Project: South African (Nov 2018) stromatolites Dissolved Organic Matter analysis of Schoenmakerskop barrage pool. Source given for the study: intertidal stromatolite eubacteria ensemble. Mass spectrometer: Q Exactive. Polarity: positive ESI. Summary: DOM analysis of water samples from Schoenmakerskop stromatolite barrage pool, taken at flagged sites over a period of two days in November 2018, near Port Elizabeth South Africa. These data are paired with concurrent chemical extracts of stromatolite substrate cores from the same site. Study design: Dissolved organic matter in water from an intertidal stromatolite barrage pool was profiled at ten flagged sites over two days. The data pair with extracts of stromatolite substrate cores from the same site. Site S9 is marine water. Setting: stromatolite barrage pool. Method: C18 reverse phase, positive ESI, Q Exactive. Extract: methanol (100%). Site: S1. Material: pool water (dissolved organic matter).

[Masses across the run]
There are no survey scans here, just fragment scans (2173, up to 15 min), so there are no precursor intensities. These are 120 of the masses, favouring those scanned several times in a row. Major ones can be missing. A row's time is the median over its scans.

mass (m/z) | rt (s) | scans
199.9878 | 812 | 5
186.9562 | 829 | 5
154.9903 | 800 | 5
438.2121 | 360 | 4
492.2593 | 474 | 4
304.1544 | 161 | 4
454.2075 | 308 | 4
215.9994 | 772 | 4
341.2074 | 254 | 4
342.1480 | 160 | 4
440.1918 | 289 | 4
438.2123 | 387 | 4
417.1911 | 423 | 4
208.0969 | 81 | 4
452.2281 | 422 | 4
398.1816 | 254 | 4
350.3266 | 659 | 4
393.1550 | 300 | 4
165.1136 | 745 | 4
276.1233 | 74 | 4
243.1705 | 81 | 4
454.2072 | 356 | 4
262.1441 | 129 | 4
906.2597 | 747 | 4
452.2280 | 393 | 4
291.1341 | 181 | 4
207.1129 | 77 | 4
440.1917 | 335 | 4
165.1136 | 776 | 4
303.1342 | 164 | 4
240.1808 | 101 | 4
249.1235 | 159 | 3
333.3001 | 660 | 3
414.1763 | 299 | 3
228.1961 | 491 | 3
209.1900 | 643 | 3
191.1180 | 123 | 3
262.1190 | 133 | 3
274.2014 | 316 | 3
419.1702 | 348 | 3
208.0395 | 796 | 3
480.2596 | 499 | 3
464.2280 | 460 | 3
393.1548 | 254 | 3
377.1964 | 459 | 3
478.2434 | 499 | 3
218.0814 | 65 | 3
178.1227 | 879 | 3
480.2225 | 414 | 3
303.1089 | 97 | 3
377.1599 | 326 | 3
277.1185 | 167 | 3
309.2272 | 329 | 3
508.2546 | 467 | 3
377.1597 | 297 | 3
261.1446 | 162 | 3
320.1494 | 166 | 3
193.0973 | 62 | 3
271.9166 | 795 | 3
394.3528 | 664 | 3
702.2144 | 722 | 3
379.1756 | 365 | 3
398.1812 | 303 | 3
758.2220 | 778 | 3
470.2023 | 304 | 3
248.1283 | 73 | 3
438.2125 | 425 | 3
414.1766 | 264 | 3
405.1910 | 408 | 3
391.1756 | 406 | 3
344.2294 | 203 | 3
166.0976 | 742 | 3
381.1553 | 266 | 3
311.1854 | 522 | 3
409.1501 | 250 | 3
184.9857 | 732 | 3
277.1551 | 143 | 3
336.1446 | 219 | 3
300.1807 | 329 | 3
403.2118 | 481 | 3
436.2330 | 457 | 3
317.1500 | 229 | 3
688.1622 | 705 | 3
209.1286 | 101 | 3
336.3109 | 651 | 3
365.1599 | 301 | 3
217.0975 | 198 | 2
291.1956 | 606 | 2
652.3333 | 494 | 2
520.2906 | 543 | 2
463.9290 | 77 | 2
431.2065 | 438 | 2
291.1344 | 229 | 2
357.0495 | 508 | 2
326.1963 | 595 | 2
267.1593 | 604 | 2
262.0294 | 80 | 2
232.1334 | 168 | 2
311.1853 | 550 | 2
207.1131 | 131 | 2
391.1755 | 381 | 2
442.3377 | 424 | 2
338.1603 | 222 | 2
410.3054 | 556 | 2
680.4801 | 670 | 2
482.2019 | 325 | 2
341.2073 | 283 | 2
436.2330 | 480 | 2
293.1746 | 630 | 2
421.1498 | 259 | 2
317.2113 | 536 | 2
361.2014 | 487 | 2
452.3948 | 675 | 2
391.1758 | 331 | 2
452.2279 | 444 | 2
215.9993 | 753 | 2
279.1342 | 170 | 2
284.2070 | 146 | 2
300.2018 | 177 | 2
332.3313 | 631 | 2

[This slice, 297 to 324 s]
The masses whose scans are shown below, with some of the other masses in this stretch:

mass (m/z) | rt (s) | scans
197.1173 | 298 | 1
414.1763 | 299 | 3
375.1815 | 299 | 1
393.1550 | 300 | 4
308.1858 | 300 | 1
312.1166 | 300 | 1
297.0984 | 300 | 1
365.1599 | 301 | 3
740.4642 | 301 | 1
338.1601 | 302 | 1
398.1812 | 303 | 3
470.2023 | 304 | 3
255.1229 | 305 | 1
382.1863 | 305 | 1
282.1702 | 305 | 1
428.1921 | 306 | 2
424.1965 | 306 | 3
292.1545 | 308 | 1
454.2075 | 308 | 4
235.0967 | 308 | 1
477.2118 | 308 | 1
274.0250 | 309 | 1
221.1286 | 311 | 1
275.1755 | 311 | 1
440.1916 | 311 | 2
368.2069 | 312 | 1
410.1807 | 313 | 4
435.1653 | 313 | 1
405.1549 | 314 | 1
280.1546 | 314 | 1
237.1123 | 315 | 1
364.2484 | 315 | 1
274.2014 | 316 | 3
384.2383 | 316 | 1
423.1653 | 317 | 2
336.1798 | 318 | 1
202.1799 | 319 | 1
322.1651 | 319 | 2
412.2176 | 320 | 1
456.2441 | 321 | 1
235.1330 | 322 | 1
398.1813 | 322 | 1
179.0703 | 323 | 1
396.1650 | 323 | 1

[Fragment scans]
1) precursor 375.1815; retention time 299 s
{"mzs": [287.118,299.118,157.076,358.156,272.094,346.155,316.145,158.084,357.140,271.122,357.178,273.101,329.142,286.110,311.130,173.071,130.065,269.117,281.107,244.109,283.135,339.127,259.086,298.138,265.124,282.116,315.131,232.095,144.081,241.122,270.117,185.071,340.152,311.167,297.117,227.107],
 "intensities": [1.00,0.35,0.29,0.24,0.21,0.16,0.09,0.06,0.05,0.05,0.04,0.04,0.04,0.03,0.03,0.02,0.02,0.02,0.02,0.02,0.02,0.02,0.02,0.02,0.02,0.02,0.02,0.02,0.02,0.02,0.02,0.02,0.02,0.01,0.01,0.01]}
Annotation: The ion is C22H23N4O2+. (p = 0.95).
Fragment ions:
- 358.156 C22H20N3O2+ (loss of NH3)
- 346.155 C21H20N3O2+ (loss of CH3N)
- 316.145 C20H18N3O+ (loss of C2H5NO)
- 299.118 C20H15N2O+ (loss of C2H8N2O)
- 287.118 C19H15N2O+ (loss of C3H8N2O)
- 272.094 C18H12N2O+•
- 271.122 C19H15N2+
- 157.076 C10H9N2+

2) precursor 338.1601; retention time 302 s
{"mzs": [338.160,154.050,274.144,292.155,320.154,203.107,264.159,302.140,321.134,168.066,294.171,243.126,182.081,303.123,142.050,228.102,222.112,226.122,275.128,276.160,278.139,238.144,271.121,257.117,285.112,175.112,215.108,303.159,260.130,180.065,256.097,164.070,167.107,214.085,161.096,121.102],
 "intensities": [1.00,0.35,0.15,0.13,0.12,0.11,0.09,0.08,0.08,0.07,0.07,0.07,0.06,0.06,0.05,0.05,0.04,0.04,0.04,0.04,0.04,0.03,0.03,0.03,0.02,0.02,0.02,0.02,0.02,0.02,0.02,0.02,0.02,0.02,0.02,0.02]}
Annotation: The ion is C17H24NO6+. (p = 1.00).
Fragment ions:
- 338.160 precursor
- 321.134 C17H21O6+ (loss of NH3)
- 303.123 C17H19O5+ (loss of H2O + NH3)
- 302.140 C17H20NO4+ (loss of 2 H2O)
- 292.155 C16H22NO4+ (loss of CH2O2)
- 285.112 C17H17O4+ (loss of 2 H2O + NH3)
- 278.139 C15H20NO4+ (loss of C2H4O2)
- 276.160 C16H22NO3+ (loss of CH2O3)
- 275.128 C16H19O4+ (loss of CH5NO2)
- 274.144 C16H20NO3+ (loss of CH2O2 + H2O)
- 264.159 C15H22NO3+ (loss of C2H2O3)
- 257.117 C16H17O3+
- 256.097 C15H14NO3+
- 243.126 C15H17NO2+•
- 238.144 C13H20NO3+
- 228.102 C14H14NO2+
- 226.122 C15H16NO+
- 222.112 C12H16NO3+
- 203.107 C13H15O2+
- 182.081 C9H12NO3+
- 180.065 C9H10NO3+
- 175.112 C12H15O+
- 168.066 C8H10NO3+
- 167.107 C10H15O2+
- 164.070 C9H10NO2+
- 161.096 C11H13O+
- 154.050 C7H8NO3+
- 142.050 C6H8NO3+
- 121.102 C9H13+

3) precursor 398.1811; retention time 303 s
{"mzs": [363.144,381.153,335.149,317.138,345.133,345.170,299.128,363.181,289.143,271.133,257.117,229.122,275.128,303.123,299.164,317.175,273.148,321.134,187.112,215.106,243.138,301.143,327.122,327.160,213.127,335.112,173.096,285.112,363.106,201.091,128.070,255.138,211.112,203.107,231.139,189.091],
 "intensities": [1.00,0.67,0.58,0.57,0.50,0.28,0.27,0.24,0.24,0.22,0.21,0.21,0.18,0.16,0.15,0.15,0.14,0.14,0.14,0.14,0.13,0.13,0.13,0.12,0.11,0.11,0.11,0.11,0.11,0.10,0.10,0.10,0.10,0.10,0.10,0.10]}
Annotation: The ion is C19H28NO8+. (p = 1.00).
Fragment ions:
- 381.153 C19H25O8+ (loss of NH3)
- 363.144 C19H23O7+ (loss of H2O + NH3)
- 345.133 C19H21O6+ (loss of 2 H2O + NH3)
- 335.149 C18H23O6+ (loss of CH5NO2)
- 335.112 C17H19O7+
- 327.122 C19H19O5+
- 321.134 C17H21O6+ (loss of C2H7NO2)
- 317.138 C18H21O5+
- 303.123 C17H19O5+
- 301.143 C18H21O4+
- 299.128 C18H19O4+
- 289.143 C17H21O4+
- 285.112 C17H17O4+
- 275.128 C16H19O4+
- 273.148 C17H21O3+
- 271.133 C17H19O3+
- 257.117 C16H17O3+
- 255.138 C17H19O2+
- 243.138 C16H19O2+
- 229.122 C15H17O2+
- 215.106 C14H15O2+
- 213.127 C15H17O+
- 211.112 C15H15O+
- 203.107 C13H15O2+
- 201.091 C13H13O2+
- 189.091 C12H13O2+
- 187.112 C13H15O+
- 173.096 C12H13O+

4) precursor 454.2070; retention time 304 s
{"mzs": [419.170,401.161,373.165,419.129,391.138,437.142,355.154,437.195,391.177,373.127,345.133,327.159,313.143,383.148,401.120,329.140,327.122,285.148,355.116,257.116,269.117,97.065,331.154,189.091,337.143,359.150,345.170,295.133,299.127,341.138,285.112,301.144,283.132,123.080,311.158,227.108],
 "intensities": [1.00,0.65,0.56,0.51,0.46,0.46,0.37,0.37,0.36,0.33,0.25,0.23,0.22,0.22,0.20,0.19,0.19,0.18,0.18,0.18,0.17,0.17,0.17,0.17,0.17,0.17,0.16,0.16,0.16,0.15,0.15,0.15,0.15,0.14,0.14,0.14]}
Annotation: Likely formula C22H28O9 ([M+NH4]+, ion C22H32NO9+). (p = 0.94).
Fragment ions:
- 419.170 C22H27O8+ (loss of H2O + NH3)
- 391.138 C20H23O8+
- 383.148 C22H23O6+
- 373.165 C21H25O6+
- 355.154 C21H23O5+
- 345.170 C20H25O5+
- 345.133 C19H21O6+
- 341.138 C20H21O5+
- 337.143 C21H21O4+
- 331.154 C19H23O5+
- 327.159 C20H23O4+
- 327.122 C19H19O5+
- 313.143 C19H21O4+
- 301.144 C18H21O4+
- 295.133 C19H19O3+
- 285.148 C18H21O3+
- 257.116 C16H17O3+
- 189.091 C12H13O2+
- 123.080 C8H11O+
- 97.065 C6H9O+

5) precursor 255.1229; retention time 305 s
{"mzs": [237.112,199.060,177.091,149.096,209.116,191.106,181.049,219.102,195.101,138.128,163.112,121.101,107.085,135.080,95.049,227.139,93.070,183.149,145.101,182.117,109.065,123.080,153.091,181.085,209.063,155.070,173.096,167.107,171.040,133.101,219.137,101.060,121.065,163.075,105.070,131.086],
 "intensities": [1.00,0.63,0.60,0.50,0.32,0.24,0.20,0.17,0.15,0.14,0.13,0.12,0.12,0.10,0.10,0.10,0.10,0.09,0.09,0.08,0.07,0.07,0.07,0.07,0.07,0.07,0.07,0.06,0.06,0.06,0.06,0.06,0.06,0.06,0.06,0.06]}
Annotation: Likely formula C13H18O5 ([M+H]+, ion C13H19O5+). (p = 0.93).
Fragment ions:
- 237.112 C13H17O4+ (loss of H2O)
- 219.102 C13H15O3+ (loss of 2 H2O)
- 209.116 C12H17O3+ (loss of CH2O2)
- 199.060 C9H11O5+ (loss of C4H8)
- 195.101 C11H15O3+ (loss of C2H4O2)
- 191.106 C12H15O2+ (loss of CH2O2 + H2O)
- 181.085 C10H13O3+ (loss of C3H6O2)
- 181.049 C9H9O4+ (loss of C4H10O)
- 177.091 C11H13O2+ (loss of C2H6O3)
- 173.096 C12H13O+
- 167.107 C10H15O2+ (loss of C3H4O3)
- 163.112 C11H15O+ (loss of C2H4O4)
- 163.075 C10H11O2+ (loss of C3H8O3)
- 155.070 C8H11O3+
- 153.091 C9H13O2+
- 149.096 C10H13O+
- 145.101 C11H13+
- 135.080 C9H11O+
- 133.101 C10H13+
- 131.086 C10H11+
- 123.080 C8H11O+
- 121.101 C9H13+
- 121.065 C8H9O+
- 109.065 C7H9O+
- 107.085 C8H11+
- 105.070 C8H9+
- 101.060 C5H9O2+
- 95.049 C6H7O+
- 93.070 C7H9+

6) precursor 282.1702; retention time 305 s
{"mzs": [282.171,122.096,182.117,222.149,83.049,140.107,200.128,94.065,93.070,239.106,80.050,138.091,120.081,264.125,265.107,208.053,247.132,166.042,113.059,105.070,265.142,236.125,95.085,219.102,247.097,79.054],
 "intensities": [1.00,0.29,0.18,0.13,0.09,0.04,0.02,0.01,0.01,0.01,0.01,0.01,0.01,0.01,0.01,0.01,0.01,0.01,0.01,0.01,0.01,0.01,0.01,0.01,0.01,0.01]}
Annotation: Likely formula C15H23NO4 ([M+H]+, ion C15H24NO4+). (p = 0.97).
Fragment ions:
- 282.171 precursor
- 222.149 C13H20NO2+ (loss of C2H4O2)
- 200.128 C10H18NO3+ (loss of C5H6O)
- 182.117 C10H16NO2+
- 140.107 C8H14NO+
- 122.096 C8H12N+
- 94.065 C6H8N+
- 93.070 C7H9+
- 83.049 C5H7O+

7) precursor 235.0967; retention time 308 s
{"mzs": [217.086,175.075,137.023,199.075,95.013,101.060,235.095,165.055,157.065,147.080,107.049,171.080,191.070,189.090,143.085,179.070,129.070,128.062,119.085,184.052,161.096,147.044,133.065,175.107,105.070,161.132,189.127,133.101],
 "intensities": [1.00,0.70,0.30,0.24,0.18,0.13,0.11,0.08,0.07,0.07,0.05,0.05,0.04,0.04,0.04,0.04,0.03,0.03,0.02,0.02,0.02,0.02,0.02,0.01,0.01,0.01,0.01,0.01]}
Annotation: The ion is C13H15O4+. (p = 1.00).
Fragment ions:
- 235.095 precursor
- 217.086 C13H13O3+ (loss of H2O)
- 199.075 C13H11O2+ (loss of 2 H2O)
- 191.070 C11H11O3+ (loss of C2H4O)
- 175.075 C11H11O2+ (loss of C2H4O2)
- 171.080 C12H11O+ (loss of CH2O2 + H2O)
- 165.055 C9H9O3+ (loss of C4H6O)
- 157.065 C11H9O+ (loss of C2H6O3)
- 147.080 C10H11O+ (loss of C3H4O3)
- 137.023 C7H5O3+ (loss of C6H10O)
- 107.049 C7H7O+
- 101.060 C5H9O2+
- 95.013 C5H3O2+

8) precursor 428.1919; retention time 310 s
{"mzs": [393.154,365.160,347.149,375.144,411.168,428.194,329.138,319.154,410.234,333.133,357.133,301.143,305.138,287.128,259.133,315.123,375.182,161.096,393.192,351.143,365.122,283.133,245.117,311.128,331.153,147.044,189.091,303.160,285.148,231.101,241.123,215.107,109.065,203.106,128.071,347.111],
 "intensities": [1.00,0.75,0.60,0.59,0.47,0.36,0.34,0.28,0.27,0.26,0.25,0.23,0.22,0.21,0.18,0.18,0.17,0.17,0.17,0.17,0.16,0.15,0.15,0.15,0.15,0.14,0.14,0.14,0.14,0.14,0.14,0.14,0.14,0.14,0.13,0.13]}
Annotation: Likely formula C20H26O9 ([M+NH4]+, ion C20H30NO9+). (p = 0.95).
Fragment ions:
- 428.194 precursor
- 393.154 C20H25O8+ (loss of H2O + NH3)
- 375.144 C20H23O7+ (loss of 2 H2O + NH3)
- 365.160 C19H25O7+ (loss of CH5NO2)
- 357.133 C20H21O6+
- 351.143 C18H23O7+ (loss of C2H7NO2)
- 347.149 C19H23O6+
- 333.133 C18H21O6+
- 329.138 C19H21O5+
- 319.154 C18H23O5+
- 315.123 C18H19O5+
- 311.128 C19H19O4+
- 305.138 C17H21O5+
- 303.160 C18H23O4+
- 301.143 C18H21O4+
- 287.128 C17H19O4+
- 285.148 C18H21O3+
- 283.133 C18H19O3+
- 259.133 C16H19O3+
- 245.117 C15H17O3+
- 231.101 C14H15O3+
- 215.107 C14H15O2+
- 203.106 C13H15O2+
- 189.091 C12H13O2+
- 161.096 C11H13O+
- 147.044 C9H7O2+
- 109.065 C7H9O+

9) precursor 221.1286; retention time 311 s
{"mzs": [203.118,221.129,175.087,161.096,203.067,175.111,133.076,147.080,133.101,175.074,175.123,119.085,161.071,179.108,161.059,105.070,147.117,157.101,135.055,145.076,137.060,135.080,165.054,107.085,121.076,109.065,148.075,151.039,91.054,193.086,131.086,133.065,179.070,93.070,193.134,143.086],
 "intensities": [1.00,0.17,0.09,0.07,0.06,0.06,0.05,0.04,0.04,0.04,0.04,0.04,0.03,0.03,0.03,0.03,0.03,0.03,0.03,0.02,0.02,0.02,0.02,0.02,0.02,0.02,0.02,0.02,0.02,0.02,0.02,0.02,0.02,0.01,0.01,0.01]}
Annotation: Likely formula C12H16N2O2 ([M+H]+, ion C12H17N2O2+). A better scan would help confirm this. (p = 0.76).
Fragment ions:
- 221.129 precursor
- 203.118 C12H15N2O+ (loss of H2O)
- 175.087 C10H11N2O+ (loss of C2H6O)
- 175.074 C11H11O2+ (loss of CH6N2)
- 161.096 C11H13O+ (loss of CH4N2O)
- 147.080 C10H11O+ (loss of C2H6N2O)
- 133.101 C10H13+ (loss of C2H4N2O2)
- 133.076 C8H9N2+ (loss of C4H8O2)

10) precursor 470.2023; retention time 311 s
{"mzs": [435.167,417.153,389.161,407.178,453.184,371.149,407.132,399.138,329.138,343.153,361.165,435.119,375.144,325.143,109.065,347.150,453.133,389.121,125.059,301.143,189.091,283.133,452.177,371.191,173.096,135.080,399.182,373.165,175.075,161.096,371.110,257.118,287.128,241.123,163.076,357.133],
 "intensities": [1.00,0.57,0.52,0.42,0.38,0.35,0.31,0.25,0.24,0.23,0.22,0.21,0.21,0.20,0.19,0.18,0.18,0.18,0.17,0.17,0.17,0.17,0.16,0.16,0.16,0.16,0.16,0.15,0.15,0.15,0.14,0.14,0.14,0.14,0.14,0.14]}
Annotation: The ion is C22H32NO10+. (p = 0.97).
Fragment ions:
- 407.178 C17H29NO10+•
- 389.161 C21H25O7+
- 375.144 C20H23O7+
- 373.165 C21H25O6+
- 371.149 C21H23O6+
- 361.165 C20H25O6+
- 357.133 C20H21O6+
- 347.150 C19H23O6+
- 343.153 C20H23O5+
- 329.138 C19H21O5+
- 325.143 C20H21O4+
- 301.143 C18H21O4+
- 287.128 C17H19O4+
- 257.118 C16H17O3+
- 241.123 C16H17O2+
- 189.091 C12H13O2+
- 175.075 C11H11O2+
- 173.096 C12H13O+
- 163.076 C10H11O2+
- 161.096 C11H13O+
- 135.080 C9H11O+
- 125.059 C7H9O2+
- 109.065 C7H9O+

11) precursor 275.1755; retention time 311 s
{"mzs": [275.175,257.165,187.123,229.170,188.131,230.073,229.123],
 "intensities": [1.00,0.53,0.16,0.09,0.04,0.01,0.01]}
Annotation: Likely formula C16H22N2O2 ([M+H]+, ion C16H23N2O2+). (p = 0.93).
Structure candidates for C16H22N2O2 [M+H]+, most likely first:
- CC(C)(Cc1nc2ccc(C(C)(C)C)cc2[nH]1)C(=O)O: 30%
- CC(C)c1ccc2c(c1)nc(CC(C)(C)C(=O)O)n2C: 3%
- not listed: 67%
Fragment ions:
- 275.175 precursor
- 257.165 C16H21N2O+ (loss of H2O)
- 229.170 C15H21N2+ (loss of CH2O2)
- 187.123 C12H15N2+ (loss of C4H8O2)

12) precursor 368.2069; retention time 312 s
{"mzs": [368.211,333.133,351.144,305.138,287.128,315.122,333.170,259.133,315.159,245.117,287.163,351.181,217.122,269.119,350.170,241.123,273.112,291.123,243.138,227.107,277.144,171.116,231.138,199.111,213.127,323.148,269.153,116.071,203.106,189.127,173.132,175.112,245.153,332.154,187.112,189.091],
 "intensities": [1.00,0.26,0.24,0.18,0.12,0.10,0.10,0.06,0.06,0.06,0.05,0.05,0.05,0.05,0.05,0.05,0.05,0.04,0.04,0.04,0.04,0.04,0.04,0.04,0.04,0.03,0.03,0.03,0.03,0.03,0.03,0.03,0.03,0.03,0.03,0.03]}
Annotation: Neutral losses: NH3 to 351.181, H2O + NH3 to 333.170, C2H7N to 323.148, C3H9NO2 to 277.144. By mass alone: 173.132 C13H17+, 171.116 C13H15+, 116.071 C5H10NO2+. No formula scored well. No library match.

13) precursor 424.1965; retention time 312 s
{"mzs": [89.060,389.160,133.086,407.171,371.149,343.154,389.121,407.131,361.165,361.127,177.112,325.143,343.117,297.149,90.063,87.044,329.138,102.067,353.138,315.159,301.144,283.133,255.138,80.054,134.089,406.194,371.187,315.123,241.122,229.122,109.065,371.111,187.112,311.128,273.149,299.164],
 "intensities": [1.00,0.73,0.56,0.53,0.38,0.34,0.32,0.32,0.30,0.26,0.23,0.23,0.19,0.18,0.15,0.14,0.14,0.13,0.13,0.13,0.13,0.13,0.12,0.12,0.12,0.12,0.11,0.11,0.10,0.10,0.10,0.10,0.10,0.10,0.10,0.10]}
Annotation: Likely formula C21H26O8 ([M+NH4]+, ion C21H30NO8+). (p = 0.94).
Fragment ions:
- 407.171 C21H27O8+ (loss of NH3)
- 389.160 C21H25O7+ (loss of H2O + NH3)
- 371.149 C21H23O6+ (loss of 2 H2O + NH3)
- 361.165 C20H25O6+ (loss of CH5NO2)
- 361.127 C19H21O7+
- 353.138 C21H21O5+
- 343.154 C20H23O5+
- 343.117 C19H19O6+
- 329.138 C19H21O5+
- 325.143 C20H21O4+
- 315.159 C19H23O4+
- 315.123 C18H19O5+
- 311.128 C19H19O4+
- 301.144 C18H21O4+
- 299.164 C19H23O3+
- 297.149 C19H21O3+
- 283.133 C18H19O3+
- 273.149 C17H21O3+
- 255.138 C17H19O2+
- 241.122 C16H17O2+
- 229.122 C15H17O2+
- 187.112 C13H15O+
- 177.112 C8H17O4+
- 133.086 C6H13O3+
- 109.065 C7H9O+
- 89.060 C4H9O2+
- 87.044 C4H7O2+

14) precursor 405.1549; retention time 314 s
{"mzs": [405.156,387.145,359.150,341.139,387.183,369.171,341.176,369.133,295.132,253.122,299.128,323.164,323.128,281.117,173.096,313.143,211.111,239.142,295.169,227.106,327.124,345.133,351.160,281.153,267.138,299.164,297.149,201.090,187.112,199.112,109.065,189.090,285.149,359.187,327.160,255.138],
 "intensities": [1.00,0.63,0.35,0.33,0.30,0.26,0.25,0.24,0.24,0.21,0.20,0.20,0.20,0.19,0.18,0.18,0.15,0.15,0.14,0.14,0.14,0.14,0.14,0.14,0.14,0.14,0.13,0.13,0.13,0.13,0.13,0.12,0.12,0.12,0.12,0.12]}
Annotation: Likely calcium adduct ion: CaC15H29N2O8+. (p = 0.69)

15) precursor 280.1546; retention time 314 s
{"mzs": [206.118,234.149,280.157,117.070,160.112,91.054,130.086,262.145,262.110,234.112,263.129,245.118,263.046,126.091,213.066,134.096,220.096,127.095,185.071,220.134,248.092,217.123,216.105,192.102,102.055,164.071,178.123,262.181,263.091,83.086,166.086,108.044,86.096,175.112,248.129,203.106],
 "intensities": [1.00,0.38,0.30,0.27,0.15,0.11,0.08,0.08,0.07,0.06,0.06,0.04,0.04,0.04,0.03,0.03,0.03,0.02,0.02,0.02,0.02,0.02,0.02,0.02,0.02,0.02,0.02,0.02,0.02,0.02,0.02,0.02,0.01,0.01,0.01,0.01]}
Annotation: The ion is C15H22NO4+. (p = 1.00).
Fragment ions:
- 280.157 precursor
- 263.129 C15H19O4+ (loss of NH3)
- 245.118 C15H17O3+ (loss of H2O + NH3)
- 234.149 C14H20NO2+ (loss of CH2O2)
- 234.112 C13H16NO3+ (loss of C2H6O)
- 206.118 C12H16NO2+ (loss of C3H6O2)
- 160.112 C11H14N+
- 130.086 C6H12NO2+
- 117.070 C9H9+
- 91.054 C7H7+

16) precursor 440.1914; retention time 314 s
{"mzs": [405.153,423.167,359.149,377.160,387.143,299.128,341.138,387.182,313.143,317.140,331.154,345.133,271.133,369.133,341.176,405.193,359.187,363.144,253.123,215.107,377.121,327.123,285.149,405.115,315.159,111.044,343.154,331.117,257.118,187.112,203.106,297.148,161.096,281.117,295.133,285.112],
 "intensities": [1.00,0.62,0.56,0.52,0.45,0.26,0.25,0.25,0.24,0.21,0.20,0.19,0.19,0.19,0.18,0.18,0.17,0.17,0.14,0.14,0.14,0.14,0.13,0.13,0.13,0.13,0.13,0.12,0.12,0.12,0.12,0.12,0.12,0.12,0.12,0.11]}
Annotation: Likely formula C21H26O9 ([M+NH4]+, ion C21H30NO9+). (p = 0.96).
Fragment ions:
- 405.153 C21H25O8+ (loss of H2O + NH3)
- 387.143 C21H23O7+ (loss of 2 H2O + NH3)
- 377.160 C20H25O7+ (loss of CH5NO2)
- 369.133 C21H21O6+
- 363.144 C19H23O7+ (loss of C2H7NO2)
- 359.149 C20H23O6+
- 345.133 C19H21O6+
- 343.154 C20H23O5+
- 341.138 C20H21O5+
- 331.154 C19H23O5+
- 331.117 C18H19O6+
- 327.123 C19H19O5+
- 315.159 C19H23O4+
- 313.143 C19H21O4+
- 299.128 C18H19O4+
- 297.148 C19H21O3+
- 295.133 C19H19O3+
- 285.149 C18H21O3+
- 281.117 C18H17O3+
- 271.133 C17H19O3+
- 257.118 C16H17O3+
- 215.107 C14H15O2+
- 203.106 C13H15O2+
- 187.112 C13H15O+
- 161.096 C11H13O+
- 111.044 C6H7O2+

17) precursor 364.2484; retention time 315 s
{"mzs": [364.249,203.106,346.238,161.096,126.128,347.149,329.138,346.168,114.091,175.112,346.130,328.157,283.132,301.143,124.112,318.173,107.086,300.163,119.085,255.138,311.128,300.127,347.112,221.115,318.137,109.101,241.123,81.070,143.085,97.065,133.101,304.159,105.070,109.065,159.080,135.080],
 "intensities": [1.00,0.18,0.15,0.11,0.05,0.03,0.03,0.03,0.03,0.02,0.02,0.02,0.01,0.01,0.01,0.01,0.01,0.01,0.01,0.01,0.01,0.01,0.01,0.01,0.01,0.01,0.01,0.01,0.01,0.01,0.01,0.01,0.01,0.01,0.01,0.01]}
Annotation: Likely formula C21H33NO4 ([M+H]+, ion C21H34NO4+). (p = 0.86).
Fragment ions:
- 364.249 precursor
- 346.238 C21H32NO3+ (loss of H2O)
- 203.106 C13H15O2+
- 175.112 C12H15O+
- 161.096 C11H13O+
- 143.085 C11H11+
- 126.128 C8H16N+
- 124.112 C8H14N+
- 119.085 C9H11+
- 114.091 C6H12NO+
- 109.101 C8H13+
- 107.086 C8H11+
- 81.070 C6H9+

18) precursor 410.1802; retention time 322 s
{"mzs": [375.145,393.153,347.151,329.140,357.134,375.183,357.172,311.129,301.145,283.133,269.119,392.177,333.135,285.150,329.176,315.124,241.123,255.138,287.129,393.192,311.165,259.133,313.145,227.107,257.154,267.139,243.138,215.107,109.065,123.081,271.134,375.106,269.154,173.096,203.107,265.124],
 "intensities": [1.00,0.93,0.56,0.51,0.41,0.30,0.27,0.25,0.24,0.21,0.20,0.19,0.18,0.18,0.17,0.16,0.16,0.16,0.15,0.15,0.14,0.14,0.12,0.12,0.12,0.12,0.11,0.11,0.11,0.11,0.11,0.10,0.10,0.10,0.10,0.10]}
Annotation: Likely formula C20H24O8 ([M+NH4]+, ion C20H28NO8+).

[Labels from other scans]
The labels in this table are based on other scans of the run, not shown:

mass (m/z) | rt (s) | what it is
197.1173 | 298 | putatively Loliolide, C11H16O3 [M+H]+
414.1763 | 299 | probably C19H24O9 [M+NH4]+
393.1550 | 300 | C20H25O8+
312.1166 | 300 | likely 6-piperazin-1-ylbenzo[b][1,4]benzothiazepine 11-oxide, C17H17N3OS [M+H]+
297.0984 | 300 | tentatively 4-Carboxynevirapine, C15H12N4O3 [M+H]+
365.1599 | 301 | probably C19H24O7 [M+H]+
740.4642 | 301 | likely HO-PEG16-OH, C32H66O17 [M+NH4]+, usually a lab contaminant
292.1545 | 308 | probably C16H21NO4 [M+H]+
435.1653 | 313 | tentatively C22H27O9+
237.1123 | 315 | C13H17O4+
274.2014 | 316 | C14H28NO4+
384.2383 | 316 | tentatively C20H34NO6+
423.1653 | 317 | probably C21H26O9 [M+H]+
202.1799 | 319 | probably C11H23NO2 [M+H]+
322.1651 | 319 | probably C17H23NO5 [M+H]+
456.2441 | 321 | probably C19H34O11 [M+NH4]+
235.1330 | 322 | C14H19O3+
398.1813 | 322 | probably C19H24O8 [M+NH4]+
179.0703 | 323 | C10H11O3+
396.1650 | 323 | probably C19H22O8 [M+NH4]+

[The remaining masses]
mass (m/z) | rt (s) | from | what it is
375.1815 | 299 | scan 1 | C22H23N4O2+
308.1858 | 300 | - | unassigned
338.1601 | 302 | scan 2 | C17H24NO6+
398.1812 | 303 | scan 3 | C19H28NO8+
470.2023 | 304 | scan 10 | C22H32NO10+
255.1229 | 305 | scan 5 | probably C13H18O5 [M+H]+
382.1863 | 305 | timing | probably [M+NH4]+ of the molecule that gives 365.1599 (C19H24O7)
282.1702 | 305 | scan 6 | probably C15H23NO4 [M+H]+
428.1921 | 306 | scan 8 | probably C20H26O9 [M+NH4]+
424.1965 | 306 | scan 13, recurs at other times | probably C21H26O8 [M+NH4]+ (perhaps background, or a peak's tail)
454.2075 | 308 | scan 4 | probably C22H28O9 [M+NH4]+
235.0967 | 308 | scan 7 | C13H15O4+
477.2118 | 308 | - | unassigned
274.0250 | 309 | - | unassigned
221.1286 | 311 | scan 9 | probably C12H16N2O2 [M+H]+
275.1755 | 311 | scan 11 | probably C16H22N2O2 [M+H]+
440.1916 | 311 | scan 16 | probably C21H26O9 [M+NH4]+
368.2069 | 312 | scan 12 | unassigned
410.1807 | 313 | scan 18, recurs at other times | probably C20H24O8 [M+NH4]+ (perhaps background, or a peak's tail)
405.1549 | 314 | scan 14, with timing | probably [M+H-H2O]+ of the molecule that gives 440.1916 (C21H26O9)
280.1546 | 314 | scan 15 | C15H22NO4+
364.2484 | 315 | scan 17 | probably C21H33NO4 [M+H]+
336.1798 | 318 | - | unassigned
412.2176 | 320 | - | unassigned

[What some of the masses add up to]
- At 301 s, 2 masses probably come from one molecule, C19H24O7: 365.1599 [M+H]+ and 382.1863 [M+NH4]+.
- At 311 s, 2 masses probably come from one molecule, C21H26O9: 440.1916 [M+NH4]+ and 405.1549 [M+H-H2O]+.